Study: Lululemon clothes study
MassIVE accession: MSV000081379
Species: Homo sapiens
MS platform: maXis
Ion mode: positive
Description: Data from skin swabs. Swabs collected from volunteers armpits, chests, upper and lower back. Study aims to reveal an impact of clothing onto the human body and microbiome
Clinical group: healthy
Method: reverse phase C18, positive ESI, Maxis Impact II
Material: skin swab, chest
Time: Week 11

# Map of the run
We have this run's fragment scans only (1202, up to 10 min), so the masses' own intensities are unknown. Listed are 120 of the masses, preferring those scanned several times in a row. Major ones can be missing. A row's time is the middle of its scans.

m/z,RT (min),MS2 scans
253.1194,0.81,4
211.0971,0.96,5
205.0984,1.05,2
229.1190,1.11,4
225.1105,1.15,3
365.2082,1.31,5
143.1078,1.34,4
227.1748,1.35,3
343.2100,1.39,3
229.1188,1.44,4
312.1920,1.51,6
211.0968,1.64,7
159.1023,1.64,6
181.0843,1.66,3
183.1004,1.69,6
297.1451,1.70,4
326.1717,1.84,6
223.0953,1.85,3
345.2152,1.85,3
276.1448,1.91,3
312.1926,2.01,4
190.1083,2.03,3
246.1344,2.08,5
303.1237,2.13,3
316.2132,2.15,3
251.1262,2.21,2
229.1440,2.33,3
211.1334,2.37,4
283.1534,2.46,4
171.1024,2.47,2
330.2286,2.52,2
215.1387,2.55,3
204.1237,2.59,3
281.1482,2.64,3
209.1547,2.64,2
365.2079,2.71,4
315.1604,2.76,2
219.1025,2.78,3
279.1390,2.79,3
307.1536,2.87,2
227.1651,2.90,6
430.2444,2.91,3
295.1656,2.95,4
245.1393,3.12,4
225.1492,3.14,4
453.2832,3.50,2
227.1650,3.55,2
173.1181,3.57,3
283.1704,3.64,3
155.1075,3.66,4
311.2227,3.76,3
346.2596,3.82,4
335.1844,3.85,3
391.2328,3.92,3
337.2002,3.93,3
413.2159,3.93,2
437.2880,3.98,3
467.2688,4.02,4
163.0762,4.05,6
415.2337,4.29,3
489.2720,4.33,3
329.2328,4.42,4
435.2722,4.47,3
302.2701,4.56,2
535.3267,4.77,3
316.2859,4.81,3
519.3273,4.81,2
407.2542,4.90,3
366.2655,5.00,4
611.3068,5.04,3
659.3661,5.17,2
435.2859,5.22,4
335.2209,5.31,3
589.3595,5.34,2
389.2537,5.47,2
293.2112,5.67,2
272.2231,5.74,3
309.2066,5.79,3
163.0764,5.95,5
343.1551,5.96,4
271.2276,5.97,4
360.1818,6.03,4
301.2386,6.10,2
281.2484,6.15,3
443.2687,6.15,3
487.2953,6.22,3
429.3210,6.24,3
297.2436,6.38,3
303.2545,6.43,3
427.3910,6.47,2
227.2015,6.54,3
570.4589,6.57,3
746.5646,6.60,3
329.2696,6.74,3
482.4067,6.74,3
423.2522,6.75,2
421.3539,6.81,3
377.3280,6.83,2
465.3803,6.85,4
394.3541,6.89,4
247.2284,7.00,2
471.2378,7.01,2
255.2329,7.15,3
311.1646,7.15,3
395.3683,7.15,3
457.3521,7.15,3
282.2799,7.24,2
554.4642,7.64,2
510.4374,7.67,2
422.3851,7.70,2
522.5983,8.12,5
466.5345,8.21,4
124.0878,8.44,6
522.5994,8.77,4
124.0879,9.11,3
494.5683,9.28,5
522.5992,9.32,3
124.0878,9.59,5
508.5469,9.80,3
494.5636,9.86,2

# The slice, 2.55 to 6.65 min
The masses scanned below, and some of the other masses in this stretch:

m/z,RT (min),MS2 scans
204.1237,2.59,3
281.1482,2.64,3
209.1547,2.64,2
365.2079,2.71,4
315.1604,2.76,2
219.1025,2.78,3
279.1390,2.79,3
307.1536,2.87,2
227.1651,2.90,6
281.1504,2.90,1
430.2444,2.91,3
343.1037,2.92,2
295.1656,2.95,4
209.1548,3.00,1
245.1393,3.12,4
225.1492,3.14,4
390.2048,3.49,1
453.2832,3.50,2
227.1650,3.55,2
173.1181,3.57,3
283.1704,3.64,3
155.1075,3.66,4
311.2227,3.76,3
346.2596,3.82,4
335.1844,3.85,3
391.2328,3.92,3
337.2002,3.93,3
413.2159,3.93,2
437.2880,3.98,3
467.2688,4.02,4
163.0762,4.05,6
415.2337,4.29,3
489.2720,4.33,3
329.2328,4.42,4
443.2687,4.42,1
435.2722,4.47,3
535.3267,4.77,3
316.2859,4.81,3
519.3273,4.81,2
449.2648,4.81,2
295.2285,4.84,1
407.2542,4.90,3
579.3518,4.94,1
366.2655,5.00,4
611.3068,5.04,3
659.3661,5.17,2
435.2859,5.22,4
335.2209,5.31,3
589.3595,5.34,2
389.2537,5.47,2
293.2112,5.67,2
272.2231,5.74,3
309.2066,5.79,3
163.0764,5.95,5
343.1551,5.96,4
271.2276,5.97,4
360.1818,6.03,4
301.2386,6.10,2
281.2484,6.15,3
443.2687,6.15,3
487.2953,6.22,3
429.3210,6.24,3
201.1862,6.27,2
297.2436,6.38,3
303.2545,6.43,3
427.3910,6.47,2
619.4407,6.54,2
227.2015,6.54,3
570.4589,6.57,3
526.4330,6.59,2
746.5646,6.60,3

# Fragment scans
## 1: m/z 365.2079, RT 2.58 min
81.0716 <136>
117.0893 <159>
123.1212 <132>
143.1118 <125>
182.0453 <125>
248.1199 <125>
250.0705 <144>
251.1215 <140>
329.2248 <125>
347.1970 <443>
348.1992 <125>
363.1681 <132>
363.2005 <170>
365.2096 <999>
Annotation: Losses from the precursor: H2O to 347.1970. Low-mass fragments fit 81.0716 C6H9+. No confident formula. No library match.

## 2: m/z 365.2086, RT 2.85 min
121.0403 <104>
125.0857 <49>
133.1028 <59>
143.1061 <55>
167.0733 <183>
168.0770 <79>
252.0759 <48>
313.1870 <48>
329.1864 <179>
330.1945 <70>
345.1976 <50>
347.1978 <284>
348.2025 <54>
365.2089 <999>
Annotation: Losses from the precursor: H2O to 347.1978, 2 H2O to 329.1864. Tentative formulas, best first: C19H29N2O5+ 0.20. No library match.

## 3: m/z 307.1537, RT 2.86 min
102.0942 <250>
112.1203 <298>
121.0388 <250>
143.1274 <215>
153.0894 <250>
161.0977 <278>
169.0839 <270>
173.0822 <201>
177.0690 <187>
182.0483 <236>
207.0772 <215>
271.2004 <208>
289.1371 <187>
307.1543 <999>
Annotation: Ion formula probably C15H24NaO5+. This ion alone may not settle the call.

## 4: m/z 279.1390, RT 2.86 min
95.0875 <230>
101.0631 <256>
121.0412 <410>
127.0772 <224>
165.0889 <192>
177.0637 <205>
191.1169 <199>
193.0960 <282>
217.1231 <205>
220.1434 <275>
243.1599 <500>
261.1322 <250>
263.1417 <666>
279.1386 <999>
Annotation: Low-mass fragments fit 127.0772 C7H11O2+, 95.0875 C7H11+. No confident formula. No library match.

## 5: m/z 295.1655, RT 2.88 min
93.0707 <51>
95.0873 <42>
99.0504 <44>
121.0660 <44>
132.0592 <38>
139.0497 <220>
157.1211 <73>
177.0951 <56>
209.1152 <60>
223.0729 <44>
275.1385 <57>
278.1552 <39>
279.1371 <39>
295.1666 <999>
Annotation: The ion is C15H23N2O4+. This scan alone may not settle the call.

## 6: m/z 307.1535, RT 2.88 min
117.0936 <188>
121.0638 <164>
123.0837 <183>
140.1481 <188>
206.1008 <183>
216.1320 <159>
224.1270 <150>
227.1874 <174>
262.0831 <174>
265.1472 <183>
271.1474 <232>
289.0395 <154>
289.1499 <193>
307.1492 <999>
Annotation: Ion formula probably C15H24NaO5+. This spectrum alone may not be enough to confirm it. Much of the strong signal is not assigned to this ion.

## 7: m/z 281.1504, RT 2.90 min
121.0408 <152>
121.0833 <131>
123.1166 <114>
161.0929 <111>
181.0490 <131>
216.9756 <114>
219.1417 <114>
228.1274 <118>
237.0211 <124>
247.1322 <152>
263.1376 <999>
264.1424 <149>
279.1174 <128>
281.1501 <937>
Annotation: Tentative formulas, best first: C14H21N2O4+ 0.63. If right, neutral C14H20N2O4, [M+H]+. Assuming C14H21N2O4+: peaks explained: 263.1376 C14H19N2O3+, 181.0490 C9H9O4+, 161.0929 C6H13N2O3+, 123.1166 C9H15+, 121.0408 C6H5N2O+. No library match.

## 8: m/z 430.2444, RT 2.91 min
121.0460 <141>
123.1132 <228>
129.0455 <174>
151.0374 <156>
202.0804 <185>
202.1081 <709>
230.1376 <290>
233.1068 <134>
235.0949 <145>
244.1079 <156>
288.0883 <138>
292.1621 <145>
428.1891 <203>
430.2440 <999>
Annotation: Ion formula probably C21H36NO8+. This scan alone may not settle the call.

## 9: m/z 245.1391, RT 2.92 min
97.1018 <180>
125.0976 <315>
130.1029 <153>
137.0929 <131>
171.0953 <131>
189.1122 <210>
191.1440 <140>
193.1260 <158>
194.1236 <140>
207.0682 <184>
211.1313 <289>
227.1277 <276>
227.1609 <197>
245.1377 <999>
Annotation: The ion is C12H21O5+. This scan alone may not settle the call.

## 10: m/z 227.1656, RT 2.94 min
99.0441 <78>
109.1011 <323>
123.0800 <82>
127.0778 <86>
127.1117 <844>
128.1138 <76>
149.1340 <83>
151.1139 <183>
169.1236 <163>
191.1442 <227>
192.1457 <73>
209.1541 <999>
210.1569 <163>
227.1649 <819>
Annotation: C13H23O3+; most likely C13H22O3 as [M+H]+. No structure assigned.
Peaks:
- 99.0441 C5H7O2+
- 109.1011 C8H13+
- 123.0800 C8H11O+
- 127.1117 C8H15O+
- 149.1340 C11H17+ (C2H6O3 lost)
- 169.1236 C10H17O2+ (C3H6O lost)
- 191.1442 C13H19O+ (2 H2O lost)
- 209.1541 C13H21O2+ (H2O lost)
- 227.1649 precursor
Structure candidates for C13H22O3 [M+H]+, most likely first:
- 6,6-dimethyl-2,5,10-undecanetrione, CC(=O)CCCC(C)(C)C(=O)CCC(C)=O (19%)
- something else (81%)

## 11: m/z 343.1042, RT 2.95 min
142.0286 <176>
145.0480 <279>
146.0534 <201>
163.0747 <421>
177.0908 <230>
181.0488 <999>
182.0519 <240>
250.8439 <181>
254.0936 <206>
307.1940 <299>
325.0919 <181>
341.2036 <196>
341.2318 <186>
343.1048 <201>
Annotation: Ion formula probably C15H19O9+. This scan alone may not settle the call. Much of the strong signal is not assigned to this ion.

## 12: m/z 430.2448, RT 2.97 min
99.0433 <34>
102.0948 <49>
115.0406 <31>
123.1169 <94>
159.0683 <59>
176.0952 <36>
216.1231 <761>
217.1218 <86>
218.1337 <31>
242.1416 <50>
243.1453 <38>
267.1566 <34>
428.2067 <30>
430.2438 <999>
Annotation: [M+H]+ of C21H35NO8, probably COC(=O)CCC(=O)OCCN1C(C)(C)CC(OC(=O)CCC(=O)OC)CC1(C)C.
Peaks:
- 99.0433 C5H7O2+
- 115.0406 C5H7O3+ from *C(=O)CCC(=O)OC
- 123.1169 C9H15+
- 216.1231 C10H18NO4+
- 217.1218 C14H17O2+
- 242.1416 C12H20NO4+
- 267.1566 C15H23O4+
- 430.2438 precursor
Structure candidates for C21H35NO8 [M+H]+, most likely first:
- COC(=O)CCC(=O)OCCN1C(C)(C)CC(OC(=O)CCC(=O)OC)CC1(C)C (74%)
- something else (26%)

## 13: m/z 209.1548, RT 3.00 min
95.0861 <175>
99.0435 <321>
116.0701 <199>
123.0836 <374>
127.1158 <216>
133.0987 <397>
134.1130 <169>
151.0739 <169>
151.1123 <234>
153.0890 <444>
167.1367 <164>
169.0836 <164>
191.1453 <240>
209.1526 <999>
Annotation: Losses from the precursor: H2O to 191.1453. Low-mass fragments fit 95.0861 C7H11+. No confident formula. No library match.

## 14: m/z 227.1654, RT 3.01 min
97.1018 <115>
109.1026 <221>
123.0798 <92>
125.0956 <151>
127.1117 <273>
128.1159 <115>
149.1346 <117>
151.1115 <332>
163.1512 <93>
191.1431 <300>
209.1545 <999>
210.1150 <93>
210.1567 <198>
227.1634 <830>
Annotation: C13H23O3+; most likely C13H22O3 as [M+H]+. No structure assigned.
Peaks:
- 97.1018 C7H13+
- 109.1026 C8H13+
- 123.0798 C8H11O+
- 125.0956 C8H13O+
- 127.1117 C8H15O+
- 151.1115 C10H15O+ (C3H8O2 lost)
- 191.1431 C13H19O+ (2 H2O lost)
- 209.1545 C13H21O2+ (H2O lost)
- 227.1634 precursor

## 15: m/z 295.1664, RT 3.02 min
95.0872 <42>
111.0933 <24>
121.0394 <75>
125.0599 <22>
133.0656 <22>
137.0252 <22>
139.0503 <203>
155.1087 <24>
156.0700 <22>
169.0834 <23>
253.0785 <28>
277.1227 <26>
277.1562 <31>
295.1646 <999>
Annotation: Ion formula probably C15H23N2O4+. This scan alone may not settle the call.
Peaks:
- 95.0872 C7H11+
- 111.0933 C6H11N2+
- 121.0394 C6H5N2O+
- 125.0599 C7H9O2+
- 133.0656 C9H9O+
- 137.0252 C7H5O3+
- 139.0503 C6H7N2O2+
- 277.1562 C15H21N2O3+ (H2O lost)
- 295.1646 precursor

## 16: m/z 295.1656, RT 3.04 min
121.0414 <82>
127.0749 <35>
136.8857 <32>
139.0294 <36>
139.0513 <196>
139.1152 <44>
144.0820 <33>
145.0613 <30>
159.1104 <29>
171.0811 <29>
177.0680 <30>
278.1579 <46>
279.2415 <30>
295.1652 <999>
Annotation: C15H23N2O4+; most likely C15H22N2O4 as [M+H]+. No structure assigned. This scan alone may not settle the call.
Peaks:
- 121.0414 C6H5N2O+
- 127.0749 C7H11O2+
- 139.0513 C6H7N2O2+
- 144.0820 C10H10N+
- 145.0613 C5H9N2O3+
- 171.0811 C12H11O+
- 295.1652 precursor

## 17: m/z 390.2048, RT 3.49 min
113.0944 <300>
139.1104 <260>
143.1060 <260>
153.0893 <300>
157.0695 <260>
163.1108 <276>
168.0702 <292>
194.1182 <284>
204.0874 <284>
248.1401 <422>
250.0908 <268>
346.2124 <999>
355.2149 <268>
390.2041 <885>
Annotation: Losses from the precursor: CO2 to 346.2124. No confident formula. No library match.

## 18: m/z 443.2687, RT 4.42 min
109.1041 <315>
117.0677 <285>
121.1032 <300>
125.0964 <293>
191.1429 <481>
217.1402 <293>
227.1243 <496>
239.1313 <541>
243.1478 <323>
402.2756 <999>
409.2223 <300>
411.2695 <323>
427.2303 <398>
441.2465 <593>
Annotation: Low-mass fragments fit 121.1032 C9H13+. No confident formula. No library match.

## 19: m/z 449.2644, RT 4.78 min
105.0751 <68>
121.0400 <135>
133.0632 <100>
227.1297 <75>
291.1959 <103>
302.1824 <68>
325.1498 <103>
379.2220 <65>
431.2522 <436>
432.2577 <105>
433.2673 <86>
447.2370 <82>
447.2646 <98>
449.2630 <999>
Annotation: Losses from the precursor: H2O to 431.2522. Tentative formulas, best first: C24H37N2O6+ 0.69. If right, neutral C24H36N2O6, [M+H]+. Assuming C24H37N2O6+: peaks explained: 431.2522 C24H35N2O5+, 379.2220 C20H31N2O5+, 291.1959 C18H27O3+, 227.1297 C12H19O4+, 133.0632 C9H9O+, 121.0400 C6H5N2O+. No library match.

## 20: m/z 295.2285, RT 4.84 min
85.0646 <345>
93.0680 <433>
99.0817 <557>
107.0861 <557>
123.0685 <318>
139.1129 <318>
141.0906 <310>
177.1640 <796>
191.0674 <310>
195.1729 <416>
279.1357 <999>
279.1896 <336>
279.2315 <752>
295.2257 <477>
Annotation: Ion formula probably C18H31O3+. Much of the strong signal is not assigned to this ion.

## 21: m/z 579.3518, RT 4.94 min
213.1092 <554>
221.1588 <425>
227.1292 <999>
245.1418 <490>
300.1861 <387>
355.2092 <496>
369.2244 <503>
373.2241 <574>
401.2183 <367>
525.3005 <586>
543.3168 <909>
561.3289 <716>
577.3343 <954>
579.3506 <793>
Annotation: Ion formula probably C28H52NO11+. The selected precursor is its M+1 isotope peak.

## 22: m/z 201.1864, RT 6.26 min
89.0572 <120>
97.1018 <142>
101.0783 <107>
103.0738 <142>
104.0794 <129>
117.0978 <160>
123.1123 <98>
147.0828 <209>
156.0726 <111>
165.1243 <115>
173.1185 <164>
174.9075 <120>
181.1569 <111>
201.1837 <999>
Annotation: The ion is C12H25O2+. This scan alone may not settle the call.

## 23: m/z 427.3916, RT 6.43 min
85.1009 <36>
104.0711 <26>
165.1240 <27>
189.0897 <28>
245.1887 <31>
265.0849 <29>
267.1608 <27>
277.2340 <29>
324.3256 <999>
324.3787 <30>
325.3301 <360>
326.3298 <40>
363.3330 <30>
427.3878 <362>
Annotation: Tentatively carboxymethyl-dimethyl-[3-(octadecanoylamino)propyl]azanium, CCCCCCCCCCCCCCCCCC(=O)NCCC[N+](C)(C)CC(=O)[O-] or a related isomer (C25H50N2O3, [M+H]+).
Peaks:
- 324.3256 C21H42NO+
- 427.3878 precursor

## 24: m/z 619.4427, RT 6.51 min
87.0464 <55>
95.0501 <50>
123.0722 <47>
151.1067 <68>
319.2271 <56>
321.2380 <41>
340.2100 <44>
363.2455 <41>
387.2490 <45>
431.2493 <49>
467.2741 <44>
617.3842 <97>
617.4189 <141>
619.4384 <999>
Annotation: Ion formula probably C31H64NaO10+. This ion alone may not settle the call.

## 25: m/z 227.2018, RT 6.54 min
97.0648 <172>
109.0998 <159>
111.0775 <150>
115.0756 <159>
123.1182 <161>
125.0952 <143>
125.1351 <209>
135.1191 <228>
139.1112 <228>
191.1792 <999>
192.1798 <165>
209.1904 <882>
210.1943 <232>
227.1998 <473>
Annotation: Tentatively delta-Tetradecalactone, CCCCCCCCCC1CCCC(=O)O1 or a related isomer (C14H26O2, [M+H]+).
Peaks:
- 97.0648 C6H9O+
- 109.0998 C8H13+
- 115.0756 C6H11O2+
- 123.1182 C9H15+
- 125.0952 C8H13O+
- 139.1112 C9H15O+ (C5H12O lost)
- 191.1792 C14H23+ (2 H2O lost)
- 209.1904 C14H25O+ (H2O lost)
- 227.1998 precursor
Structure candidates for C14H26O2 [M+H]+, most likely first:
- delta-Tetradecalactone, CCCCCCCCCC1CCCC(=O)O1 (36%)
- gamma-Tetradecalactone, CCCCCCCCCCC1CCC(=O)O1 (7%)
- 8-heptyloxocan-2-one, CCCCCCCC1CCCCCC(=O)O1 (4%)
- something else (53%)

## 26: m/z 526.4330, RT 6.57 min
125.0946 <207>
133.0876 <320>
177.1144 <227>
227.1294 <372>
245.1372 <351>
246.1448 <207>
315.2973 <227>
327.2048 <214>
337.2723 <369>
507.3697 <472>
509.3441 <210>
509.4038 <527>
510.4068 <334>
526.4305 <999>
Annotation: Ion formula probably C27H60NO8+. This scan alone may not settle the call.

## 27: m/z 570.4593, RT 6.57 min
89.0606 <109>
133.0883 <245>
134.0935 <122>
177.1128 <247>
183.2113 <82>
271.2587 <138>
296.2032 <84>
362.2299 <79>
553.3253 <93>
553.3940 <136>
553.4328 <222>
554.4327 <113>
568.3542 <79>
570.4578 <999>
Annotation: Ion formula probably C29H64NO9+. This scan alone may not settle the call.

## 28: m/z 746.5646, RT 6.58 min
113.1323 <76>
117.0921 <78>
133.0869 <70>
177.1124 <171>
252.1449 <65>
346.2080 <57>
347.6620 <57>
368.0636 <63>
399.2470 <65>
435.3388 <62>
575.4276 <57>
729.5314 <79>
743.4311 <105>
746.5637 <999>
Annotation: Ion formula probably C37H80NO13+. This scan alone may not settle the call.
Peaks:
- 113.1323 C8H17+
- 117.0921 C6H13O2+
- 133.0869 C6H13O3+
- 177.1124 C8H17O4+
- 252.1449 C10H22NO6+
- 729.5314 C37H77O13+ (NH3 lost)
- 746.5637 precursor

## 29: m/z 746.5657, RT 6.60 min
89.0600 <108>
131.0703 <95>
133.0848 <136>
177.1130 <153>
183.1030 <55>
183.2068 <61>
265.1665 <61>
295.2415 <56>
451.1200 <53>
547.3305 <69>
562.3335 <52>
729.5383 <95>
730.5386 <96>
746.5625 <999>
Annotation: Ion formula probably C37H80NO13+. This scan alone may not settle the call.
Peaks:
- 89.0600 C4H9O2+
- 131.0703 C6H11O3+
- 133.0848 C6H13O3+
- 177.1130 C8H17O4+
- 183.1030 C10H15O3+
- 265.1665 C12H25O6+
- 295.2415 C22H31+
- 547.3305 C24H51O13+
- 729.5383 C37H77O13+ (NH3 lost)
- 730.5386 C36H76NO13+ (CH4 lost)
- 746.5625 precursor

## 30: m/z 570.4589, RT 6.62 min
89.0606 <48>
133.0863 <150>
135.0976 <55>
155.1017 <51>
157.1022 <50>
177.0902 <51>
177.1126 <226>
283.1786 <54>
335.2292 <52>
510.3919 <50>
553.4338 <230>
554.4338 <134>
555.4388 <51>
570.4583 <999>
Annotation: Ion formula probably C29H64NO9+. This scan alone may not settle the call.

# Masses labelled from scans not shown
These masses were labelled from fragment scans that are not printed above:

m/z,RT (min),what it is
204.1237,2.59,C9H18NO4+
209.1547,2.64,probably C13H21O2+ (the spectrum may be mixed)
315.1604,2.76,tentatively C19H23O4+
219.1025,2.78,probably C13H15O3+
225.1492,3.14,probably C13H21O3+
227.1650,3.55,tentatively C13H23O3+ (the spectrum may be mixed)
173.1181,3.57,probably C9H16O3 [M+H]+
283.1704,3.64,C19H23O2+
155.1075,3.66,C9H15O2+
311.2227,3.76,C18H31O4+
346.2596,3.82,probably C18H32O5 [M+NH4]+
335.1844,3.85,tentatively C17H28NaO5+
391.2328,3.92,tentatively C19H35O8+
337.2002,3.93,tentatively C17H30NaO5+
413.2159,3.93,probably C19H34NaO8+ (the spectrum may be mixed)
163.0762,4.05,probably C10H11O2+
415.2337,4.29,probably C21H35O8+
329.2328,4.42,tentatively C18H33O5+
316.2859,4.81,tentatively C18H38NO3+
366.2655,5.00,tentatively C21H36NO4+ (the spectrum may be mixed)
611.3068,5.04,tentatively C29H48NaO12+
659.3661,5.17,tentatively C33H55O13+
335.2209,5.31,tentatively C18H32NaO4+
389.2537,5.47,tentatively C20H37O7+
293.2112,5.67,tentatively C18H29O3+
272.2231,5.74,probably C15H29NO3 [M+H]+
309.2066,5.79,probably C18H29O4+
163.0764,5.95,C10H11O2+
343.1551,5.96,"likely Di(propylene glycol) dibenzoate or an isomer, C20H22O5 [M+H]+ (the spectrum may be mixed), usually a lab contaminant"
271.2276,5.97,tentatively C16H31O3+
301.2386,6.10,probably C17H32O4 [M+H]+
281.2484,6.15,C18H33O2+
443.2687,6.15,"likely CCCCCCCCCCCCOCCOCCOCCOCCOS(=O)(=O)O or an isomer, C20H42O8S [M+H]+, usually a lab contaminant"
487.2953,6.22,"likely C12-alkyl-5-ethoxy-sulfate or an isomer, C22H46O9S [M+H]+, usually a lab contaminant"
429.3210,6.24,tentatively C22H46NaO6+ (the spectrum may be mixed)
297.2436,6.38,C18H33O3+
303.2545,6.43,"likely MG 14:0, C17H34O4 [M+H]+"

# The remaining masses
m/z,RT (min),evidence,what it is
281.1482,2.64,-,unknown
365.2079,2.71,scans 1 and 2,unknown
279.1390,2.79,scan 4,unknown
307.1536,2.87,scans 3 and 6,tentatively C15H24NaO5+
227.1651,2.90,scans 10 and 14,probably C13H22O3 [M+H]+
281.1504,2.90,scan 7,unknown
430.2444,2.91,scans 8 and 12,"likely COC(=O)CCC(=O)OCCN1C(C)(C)CC(OC(=O)CCC(=O)OC)CC1(C)C, C21H35NO8 [M+H]+, usually a lab contaminant"
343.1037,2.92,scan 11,tentatively C15H19O9+ (the spectrum may be mixed)
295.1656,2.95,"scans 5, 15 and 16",probably C15H22N2O4 [M+H]+
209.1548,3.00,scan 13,unknown
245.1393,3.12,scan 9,probably C12H21O5+
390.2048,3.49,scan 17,unknown
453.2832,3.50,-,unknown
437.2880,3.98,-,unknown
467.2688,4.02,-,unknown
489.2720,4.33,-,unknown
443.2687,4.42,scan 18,unknown
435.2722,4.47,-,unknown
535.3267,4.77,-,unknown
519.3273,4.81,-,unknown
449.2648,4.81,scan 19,unknown
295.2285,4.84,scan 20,tentatively C18H31O3+ (the spectrum may be mixed)
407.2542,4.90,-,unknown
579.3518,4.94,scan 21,perhaps an isotope peak of C28H52NO11+
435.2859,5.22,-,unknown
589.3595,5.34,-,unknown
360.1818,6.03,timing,"probably [M+NH4]+ of the molecule that gives 343.1551 (likely Di(propylene glycol) dibenzoate or an isomer), usually a lab contaminant"
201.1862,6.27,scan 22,probably C12H25O2+
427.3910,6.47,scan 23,"tentatively carboxymethyl-dimethyl-[3-(octadecanoylamino)propyl]azanium or an isomer, C25H50N2O3 [M+H]+, usually a lab contaminant"
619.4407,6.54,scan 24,tentatively C31H64NaO10+
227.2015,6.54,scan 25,"tentatively delta-Tetradecalactone or an isomer, C14H26O2 [M+H]+"
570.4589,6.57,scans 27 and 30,"tentatively C29H64NO9+, in a PEG-type series, so probably a contaminant"
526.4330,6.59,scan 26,"tentatively C27H60NO8+, in a PEG-type series, so probably a contaminant"
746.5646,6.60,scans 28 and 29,tentatively C37H80NO13+

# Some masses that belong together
- At 5.96 min, 2 masses probably come from one molecule, likely Di(propylene glycol) dibenzoate or an isomer (C20H22O5), usually a lab contaminant: 343.1551 [M+H]+ and 360.1818 [M+NH4]+.